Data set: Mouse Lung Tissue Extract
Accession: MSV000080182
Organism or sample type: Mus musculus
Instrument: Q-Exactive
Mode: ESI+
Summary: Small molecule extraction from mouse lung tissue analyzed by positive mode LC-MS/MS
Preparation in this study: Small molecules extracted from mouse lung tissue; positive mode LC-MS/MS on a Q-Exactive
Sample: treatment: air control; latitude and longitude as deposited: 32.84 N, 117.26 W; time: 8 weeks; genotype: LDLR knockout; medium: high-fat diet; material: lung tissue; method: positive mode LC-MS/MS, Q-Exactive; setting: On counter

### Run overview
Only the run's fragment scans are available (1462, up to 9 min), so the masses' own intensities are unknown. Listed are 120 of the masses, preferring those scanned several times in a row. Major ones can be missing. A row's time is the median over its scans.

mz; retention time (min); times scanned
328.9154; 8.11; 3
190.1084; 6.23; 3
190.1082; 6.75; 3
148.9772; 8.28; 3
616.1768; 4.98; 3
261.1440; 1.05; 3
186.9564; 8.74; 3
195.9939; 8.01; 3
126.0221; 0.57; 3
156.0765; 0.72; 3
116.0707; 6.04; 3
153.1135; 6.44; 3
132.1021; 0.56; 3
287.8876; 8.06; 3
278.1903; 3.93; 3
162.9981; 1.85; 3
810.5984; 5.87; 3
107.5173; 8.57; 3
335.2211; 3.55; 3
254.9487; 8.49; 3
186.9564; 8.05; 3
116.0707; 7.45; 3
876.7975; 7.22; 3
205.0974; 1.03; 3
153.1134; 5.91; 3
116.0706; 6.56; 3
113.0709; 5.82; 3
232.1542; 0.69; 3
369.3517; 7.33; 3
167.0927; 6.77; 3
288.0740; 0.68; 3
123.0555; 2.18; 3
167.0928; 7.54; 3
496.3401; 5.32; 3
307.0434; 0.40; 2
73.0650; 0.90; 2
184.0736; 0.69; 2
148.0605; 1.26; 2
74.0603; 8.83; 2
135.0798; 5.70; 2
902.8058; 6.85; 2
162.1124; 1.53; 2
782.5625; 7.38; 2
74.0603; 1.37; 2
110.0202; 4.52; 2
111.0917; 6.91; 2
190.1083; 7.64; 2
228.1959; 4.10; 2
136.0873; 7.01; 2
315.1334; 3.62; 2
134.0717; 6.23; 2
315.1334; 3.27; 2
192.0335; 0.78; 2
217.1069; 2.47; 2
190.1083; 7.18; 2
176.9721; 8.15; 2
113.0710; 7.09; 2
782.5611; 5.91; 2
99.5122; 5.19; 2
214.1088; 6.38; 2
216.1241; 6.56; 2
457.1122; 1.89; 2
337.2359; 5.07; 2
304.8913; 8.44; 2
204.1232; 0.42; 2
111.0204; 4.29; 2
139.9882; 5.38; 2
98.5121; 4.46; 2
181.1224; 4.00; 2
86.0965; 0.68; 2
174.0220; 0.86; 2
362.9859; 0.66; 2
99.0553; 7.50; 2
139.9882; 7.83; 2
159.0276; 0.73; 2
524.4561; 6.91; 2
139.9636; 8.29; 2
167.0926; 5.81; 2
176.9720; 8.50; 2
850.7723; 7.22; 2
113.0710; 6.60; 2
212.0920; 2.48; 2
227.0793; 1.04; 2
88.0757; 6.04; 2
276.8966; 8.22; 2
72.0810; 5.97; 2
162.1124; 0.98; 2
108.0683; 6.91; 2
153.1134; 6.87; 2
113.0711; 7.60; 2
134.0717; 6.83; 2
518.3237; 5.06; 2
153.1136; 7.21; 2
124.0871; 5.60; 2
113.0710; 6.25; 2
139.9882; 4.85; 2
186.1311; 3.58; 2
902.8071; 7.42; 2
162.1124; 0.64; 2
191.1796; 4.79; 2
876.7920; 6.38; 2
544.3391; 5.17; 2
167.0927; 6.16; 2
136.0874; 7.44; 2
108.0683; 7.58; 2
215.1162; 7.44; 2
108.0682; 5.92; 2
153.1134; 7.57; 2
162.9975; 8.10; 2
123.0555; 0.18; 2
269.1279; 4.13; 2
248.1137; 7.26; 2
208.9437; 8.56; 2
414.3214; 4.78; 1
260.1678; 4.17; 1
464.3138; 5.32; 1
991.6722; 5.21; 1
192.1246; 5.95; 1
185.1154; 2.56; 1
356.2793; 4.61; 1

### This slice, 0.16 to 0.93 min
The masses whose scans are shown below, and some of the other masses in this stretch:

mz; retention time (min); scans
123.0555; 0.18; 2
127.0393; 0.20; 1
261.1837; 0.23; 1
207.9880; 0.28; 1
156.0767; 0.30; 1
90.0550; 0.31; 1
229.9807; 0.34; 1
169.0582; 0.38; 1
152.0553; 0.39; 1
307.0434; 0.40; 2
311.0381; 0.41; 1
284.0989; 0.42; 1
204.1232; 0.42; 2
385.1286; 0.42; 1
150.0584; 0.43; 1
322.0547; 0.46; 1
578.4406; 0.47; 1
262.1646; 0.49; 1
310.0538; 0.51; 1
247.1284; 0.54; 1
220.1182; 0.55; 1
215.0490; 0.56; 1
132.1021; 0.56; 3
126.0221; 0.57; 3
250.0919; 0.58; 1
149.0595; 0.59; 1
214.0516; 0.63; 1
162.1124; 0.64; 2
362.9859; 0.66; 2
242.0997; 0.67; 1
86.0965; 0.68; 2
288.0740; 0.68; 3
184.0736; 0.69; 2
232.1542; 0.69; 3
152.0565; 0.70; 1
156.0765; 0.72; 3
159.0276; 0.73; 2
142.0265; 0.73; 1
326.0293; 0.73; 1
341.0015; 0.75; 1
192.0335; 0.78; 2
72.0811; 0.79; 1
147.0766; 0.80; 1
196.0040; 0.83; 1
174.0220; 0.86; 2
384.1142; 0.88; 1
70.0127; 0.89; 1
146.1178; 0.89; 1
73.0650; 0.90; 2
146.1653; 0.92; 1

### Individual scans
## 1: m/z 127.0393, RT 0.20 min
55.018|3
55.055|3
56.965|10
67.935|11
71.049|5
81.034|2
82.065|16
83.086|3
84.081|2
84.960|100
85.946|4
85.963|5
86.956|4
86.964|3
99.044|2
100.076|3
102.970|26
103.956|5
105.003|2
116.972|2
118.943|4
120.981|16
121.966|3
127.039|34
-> The ion is C6H7O3+. Another ion of the same compound would help confirm this. Some main peaks are unassigned, so the spectrum may be mixed.

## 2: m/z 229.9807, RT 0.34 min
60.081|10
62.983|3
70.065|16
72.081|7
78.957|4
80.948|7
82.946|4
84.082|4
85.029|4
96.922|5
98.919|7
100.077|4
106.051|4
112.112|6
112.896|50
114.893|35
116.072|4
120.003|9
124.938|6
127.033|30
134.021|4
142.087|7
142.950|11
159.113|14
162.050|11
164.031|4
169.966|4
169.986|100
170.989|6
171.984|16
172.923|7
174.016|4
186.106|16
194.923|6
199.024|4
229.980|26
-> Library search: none. Formula: undetermined.

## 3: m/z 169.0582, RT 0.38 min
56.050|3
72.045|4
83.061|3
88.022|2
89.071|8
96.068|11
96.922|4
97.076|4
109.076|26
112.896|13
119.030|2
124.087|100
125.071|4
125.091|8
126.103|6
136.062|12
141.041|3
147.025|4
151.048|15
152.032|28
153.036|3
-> Best ion formula, uncertain: C5H10N2NaO3+. This scan alone may not settle the call. Some main peaks are unassigned, so the spectrum may be mixed.

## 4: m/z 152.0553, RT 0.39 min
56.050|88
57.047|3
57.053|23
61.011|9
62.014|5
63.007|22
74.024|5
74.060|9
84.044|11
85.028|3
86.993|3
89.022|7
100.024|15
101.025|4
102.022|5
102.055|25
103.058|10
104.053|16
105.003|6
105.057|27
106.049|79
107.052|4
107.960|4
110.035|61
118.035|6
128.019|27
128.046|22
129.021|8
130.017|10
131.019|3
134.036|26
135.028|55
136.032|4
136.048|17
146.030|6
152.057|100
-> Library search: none. Formula: undetermined. Precursor loses NH3 to 135.028, CH2O2 to 106.049, CH4S to 104.053. Low-mass fragments fit 102.055 C4H8NO2+, 84.044 C4H6NO+, 74.060 C3H8NO+, 74.024 C2H4NO2+.

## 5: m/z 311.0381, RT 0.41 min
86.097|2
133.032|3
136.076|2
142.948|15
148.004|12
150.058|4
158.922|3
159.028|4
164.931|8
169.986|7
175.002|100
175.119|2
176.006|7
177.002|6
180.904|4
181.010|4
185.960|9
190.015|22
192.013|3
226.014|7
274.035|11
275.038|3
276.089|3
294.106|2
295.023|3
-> Likely metal adduct ion. Estimated probability 0.50.

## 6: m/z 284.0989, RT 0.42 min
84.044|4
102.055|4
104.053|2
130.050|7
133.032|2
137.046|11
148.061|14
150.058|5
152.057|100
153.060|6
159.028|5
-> Tentatively Guanosine, Nc1nc2c(ncn2C2OC(CO)C(O)C2O)c(=O)[nH]1 (C10H13N5O5, [M+H]+). Estimated probability 0.69.
Possible structures for C10H13N5O5 [M+H]+ (probability): 69% Guanosine, Nc1nc2c(ncn2C2OC(CO)C(O)C2O)c(=O)[nH]1 | 31% not listed

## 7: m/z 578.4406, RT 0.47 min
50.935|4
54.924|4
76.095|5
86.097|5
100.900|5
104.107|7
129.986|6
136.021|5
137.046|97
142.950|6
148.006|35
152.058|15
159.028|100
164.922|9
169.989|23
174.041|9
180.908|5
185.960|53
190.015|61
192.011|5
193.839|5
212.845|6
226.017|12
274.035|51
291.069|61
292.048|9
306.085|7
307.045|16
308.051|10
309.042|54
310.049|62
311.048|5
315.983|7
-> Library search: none. Formula: undetermined. Low-mass fragments fit 104.107 C5H14NO+, 86.097 C5H12N+.

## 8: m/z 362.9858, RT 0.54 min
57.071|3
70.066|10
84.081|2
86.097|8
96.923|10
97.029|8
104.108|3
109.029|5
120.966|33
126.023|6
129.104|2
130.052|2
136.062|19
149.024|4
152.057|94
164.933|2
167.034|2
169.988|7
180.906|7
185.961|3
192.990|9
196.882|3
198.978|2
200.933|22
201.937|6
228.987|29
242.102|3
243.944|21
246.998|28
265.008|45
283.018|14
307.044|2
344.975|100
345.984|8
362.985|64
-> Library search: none. Formula: undetermined. Precursor loses H2O to 344.975, HPO3 to 283.018, H3PO4 to 265.008, C6H10O5 to 200.933. Low-mass fragments fit 109.029 C6H5O2+, 97.029 C5H5O2+, 86.097 C5H12N+, 70.066 C4H8N+.

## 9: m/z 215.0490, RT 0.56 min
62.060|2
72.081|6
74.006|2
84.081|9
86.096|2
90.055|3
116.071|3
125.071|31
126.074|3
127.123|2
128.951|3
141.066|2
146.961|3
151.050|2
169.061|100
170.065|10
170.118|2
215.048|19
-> Peaks explained: 169.061 C7H9N2O3+, 125.071 C6H9N2O+. Best ion formula, uncertain: C8H11N2O3S+. Estimated probability 0.80.

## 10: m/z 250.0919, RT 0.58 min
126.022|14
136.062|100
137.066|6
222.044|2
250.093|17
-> The ion is C10H12N5O3+. Estimated probability 1.00.

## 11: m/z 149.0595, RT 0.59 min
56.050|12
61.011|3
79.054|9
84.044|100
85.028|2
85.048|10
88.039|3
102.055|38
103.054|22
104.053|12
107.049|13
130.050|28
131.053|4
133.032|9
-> Best ion formula, uncertain: C9H9O2+. Another ion of the same compound would help confirm this. Some main peaks are unassigned, so the spectrum may be mixed.

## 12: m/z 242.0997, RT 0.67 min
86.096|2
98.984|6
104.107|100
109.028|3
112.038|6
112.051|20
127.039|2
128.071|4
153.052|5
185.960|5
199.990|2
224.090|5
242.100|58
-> [M+Na]+ of C9H17NO5, probably pantothenic acid, CC(C)(CO)C(O)C(=O)NCCC(=O)O. Estimated probability 0.84.
Possible structures for C9H17NO5 [M+Na]+ (probability): 84% pantothenic acid, CC(C)(CO)C(O)C(=O)NCCC(=O)O | 16% not listed

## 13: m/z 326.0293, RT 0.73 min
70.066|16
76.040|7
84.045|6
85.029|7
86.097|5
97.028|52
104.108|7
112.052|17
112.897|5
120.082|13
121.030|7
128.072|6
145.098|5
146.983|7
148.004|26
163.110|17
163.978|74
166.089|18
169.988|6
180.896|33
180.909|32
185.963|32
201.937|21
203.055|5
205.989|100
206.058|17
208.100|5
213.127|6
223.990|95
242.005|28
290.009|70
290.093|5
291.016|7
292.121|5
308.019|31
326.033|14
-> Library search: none. Formula candidates: C8H12N3O9S+ 0.20. Precursor loses H2O to 308.019, 2 H2O to 290.009, C6H10O5 to 163.978. Low-mass fragments fit 104.108 C5H14NO+, 85.029 C4H5O2+, 84.045 C4H6NO+, 76.040 C2H6NO2+, 70.066 C4H8N+. Commonly read as 70.066 (proline immonium), though other structures fit.

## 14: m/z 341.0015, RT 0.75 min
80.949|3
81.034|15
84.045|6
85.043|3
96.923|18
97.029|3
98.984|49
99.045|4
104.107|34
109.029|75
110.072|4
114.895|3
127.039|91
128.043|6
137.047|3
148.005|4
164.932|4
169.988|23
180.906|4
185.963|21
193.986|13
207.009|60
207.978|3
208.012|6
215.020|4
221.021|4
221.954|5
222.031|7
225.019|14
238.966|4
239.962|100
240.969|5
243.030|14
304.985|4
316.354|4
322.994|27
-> Likely formula C6H14O12P2 ([M+H]+, ion C6H15O12P2+). Estimated probability 0.87.
Possible structures for C6H14O12P2 [M+H]+ (probability): 14% 1,6-di-O-phosphono-fructose, O=C(COP(=O)(O)O)C(O)C(O)C(O)COP(=O)(O)O | 13% O=P(O)(O)OCC1OC(O)C(O)C(OP(=O)(O)O)C1O | 6% Fosfructose, O=P(O)(O)OCC1OC(O)(COP(=O)(O)O)C(O)C1O | 4% O=C(C(CO)OP(=O)(O)O)C(O)C(O)COP(=O)(O)O | 4% Glucose-1,6-diphosphate, O=P(O)(O)OCC1OC(OP(=O)(O)O)C(O)C(O)C1O | 59% not listed

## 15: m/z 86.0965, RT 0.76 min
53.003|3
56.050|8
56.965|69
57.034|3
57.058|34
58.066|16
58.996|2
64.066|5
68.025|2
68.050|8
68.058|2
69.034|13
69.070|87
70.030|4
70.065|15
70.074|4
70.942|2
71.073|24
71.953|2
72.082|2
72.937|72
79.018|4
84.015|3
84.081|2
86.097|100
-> Fragments: 70.065 C4H8N+, 69.070 C5H9+, 58.066 C3H8N+, 56.050 C3H6N+. Likely formula C5H11N ([M+H]+, ion C5H12N+). Estimated probability 0.75.
Possible structures for C5H11N [M+H]+ (probability): 8% Piperidine, C1CCNCC1 | 7% pentan-2-imine, CCCC(C)=N | 85% not listed

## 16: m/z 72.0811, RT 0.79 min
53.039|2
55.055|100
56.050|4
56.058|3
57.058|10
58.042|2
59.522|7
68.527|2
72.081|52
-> The ion is C4H10N+. Possibly formed in the source. Estimated probability 1.00.

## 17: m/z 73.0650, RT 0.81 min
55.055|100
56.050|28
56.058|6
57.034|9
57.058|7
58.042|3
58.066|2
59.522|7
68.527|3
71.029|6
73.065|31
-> Likely formula C4H8O ([M+H]+, ion C4H9O+). Estimated probability 0.99.
Possible structures for C4H8O [M+H]+ (probability): 39% 2-methylpropanal, CC(C)C=O | 11% Butanone, CCC(C)=O | 50% not listed

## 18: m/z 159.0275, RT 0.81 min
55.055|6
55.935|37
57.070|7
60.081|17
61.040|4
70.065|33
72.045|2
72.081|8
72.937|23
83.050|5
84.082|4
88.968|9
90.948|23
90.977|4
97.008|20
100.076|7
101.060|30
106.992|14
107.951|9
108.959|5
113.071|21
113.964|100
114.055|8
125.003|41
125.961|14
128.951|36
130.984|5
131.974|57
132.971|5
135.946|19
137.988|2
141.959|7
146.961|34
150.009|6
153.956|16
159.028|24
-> Likely inorganic or metal-containing ion. This scan alone may not settle the call. Estimated probability 0.78.

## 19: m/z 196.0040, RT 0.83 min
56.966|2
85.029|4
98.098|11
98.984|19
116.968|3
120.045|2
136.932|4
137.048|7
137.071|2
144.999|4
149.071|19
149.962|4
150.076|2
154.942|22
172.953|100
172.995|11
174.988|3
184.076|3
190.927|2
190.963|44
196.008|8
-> The ion is C6H7NNaO3S+. Another ion of the same compound would help confirm this. Some main peaks are unassigned, so the spectrum may be mixed.

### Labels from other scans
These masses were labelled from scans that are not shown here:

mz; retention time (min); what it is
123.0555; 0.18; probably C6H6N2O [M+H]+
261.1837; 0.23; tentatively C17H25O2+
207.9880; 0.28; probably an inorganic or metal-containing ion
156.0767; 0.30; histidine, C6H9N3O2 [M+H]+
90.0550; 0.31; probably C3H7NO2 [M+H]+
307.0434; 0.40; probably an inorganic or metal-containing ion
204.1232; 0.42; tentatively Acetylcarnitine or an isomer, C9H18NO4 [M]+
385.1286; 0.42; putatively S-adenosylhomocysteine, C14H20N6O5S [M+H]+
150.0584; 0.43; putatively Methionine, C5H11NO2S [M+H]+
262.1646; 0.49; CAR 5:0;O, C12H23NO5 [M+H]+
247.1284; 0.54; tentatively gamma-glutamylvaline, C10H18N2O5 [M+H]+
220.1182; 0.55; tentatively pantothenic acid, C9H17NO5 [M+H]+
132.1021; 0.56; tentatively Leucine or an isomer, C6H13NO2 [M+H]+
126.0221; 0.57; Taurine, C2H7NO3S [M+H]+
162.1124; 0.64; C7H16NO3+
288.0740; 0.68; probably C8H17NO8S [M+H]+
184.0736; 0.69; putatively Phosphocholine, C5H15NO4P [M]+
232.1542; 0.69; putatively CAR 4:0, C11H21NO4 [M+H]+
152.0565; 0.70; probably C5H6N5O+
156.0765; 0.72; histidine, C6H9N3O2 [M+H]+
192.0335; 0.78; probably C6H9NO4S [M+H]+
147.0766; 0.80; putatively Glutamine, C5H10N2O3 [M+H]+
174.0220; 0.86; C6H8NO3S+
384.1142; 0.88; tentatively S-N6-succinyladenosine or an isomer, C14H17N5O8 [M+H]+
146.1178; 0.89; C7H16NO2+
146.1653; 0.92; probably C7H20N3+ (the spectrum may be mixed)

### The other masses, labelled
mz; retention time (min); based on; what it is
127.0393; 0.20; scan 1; probably C6H7O3+ (the spectrum may be mixed)
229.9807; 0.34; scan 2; unassigned
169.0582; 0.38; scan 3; tentatively C5H10N2NaO3+ (the spectrum may be mixed)
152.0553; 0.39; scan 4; unassigned
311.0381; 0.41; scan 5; probably a metal adduct ion
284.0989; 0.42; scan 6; tentatively Guanosine, C10H13N5O5 [M+H]+
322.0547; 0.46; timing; probably [M+K]+ of the molecule that gives 284.0989 (tentatively Guanosine)
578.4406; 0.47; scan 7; unassigned
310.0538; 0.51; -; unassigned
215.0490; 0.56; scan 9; tentatively C8H11N2O3S+
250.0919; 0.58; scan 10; C10H12N5O3+
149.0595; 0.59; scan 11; tentatively C9H9O2+ (the spectrum may be mixed)
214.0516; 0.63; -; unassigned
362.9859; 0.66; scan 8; unassigned
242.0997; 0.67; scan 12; likely pantothenic acid, C9H17NO5 [M+Na]+
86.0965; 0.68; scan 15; probably C5H11N [M+H]+
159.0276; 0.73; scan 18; probably an inorganic or metal-containing ion
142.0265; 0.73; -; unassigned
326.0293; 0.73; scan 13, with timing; probably [M+K]+ of the molecule that gives 288.0740 (C8H17NO8S)
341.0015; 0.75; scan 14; probably C6H14O12P2 [M+H]+
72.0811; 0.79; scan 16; C4H10N+
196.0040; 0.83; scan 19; probably C6H7NNaO3S+ (the spectrum may be mixed)
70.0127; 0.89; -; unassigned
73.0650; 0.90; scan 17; probably C4H8O [M+H]+

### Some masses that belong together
- At 0.42 min, 2 masses probably come from one molecule, tentatively Guanosine (C10H13N5O5): 284.0989 [M+H]+ and 322.0547 [M+K]+.
- At 0.68 min, 2 masses probably come from one molecule, C8H17NO8S: 288.0740 [M+H]+ and 326.0293 [M+K]+.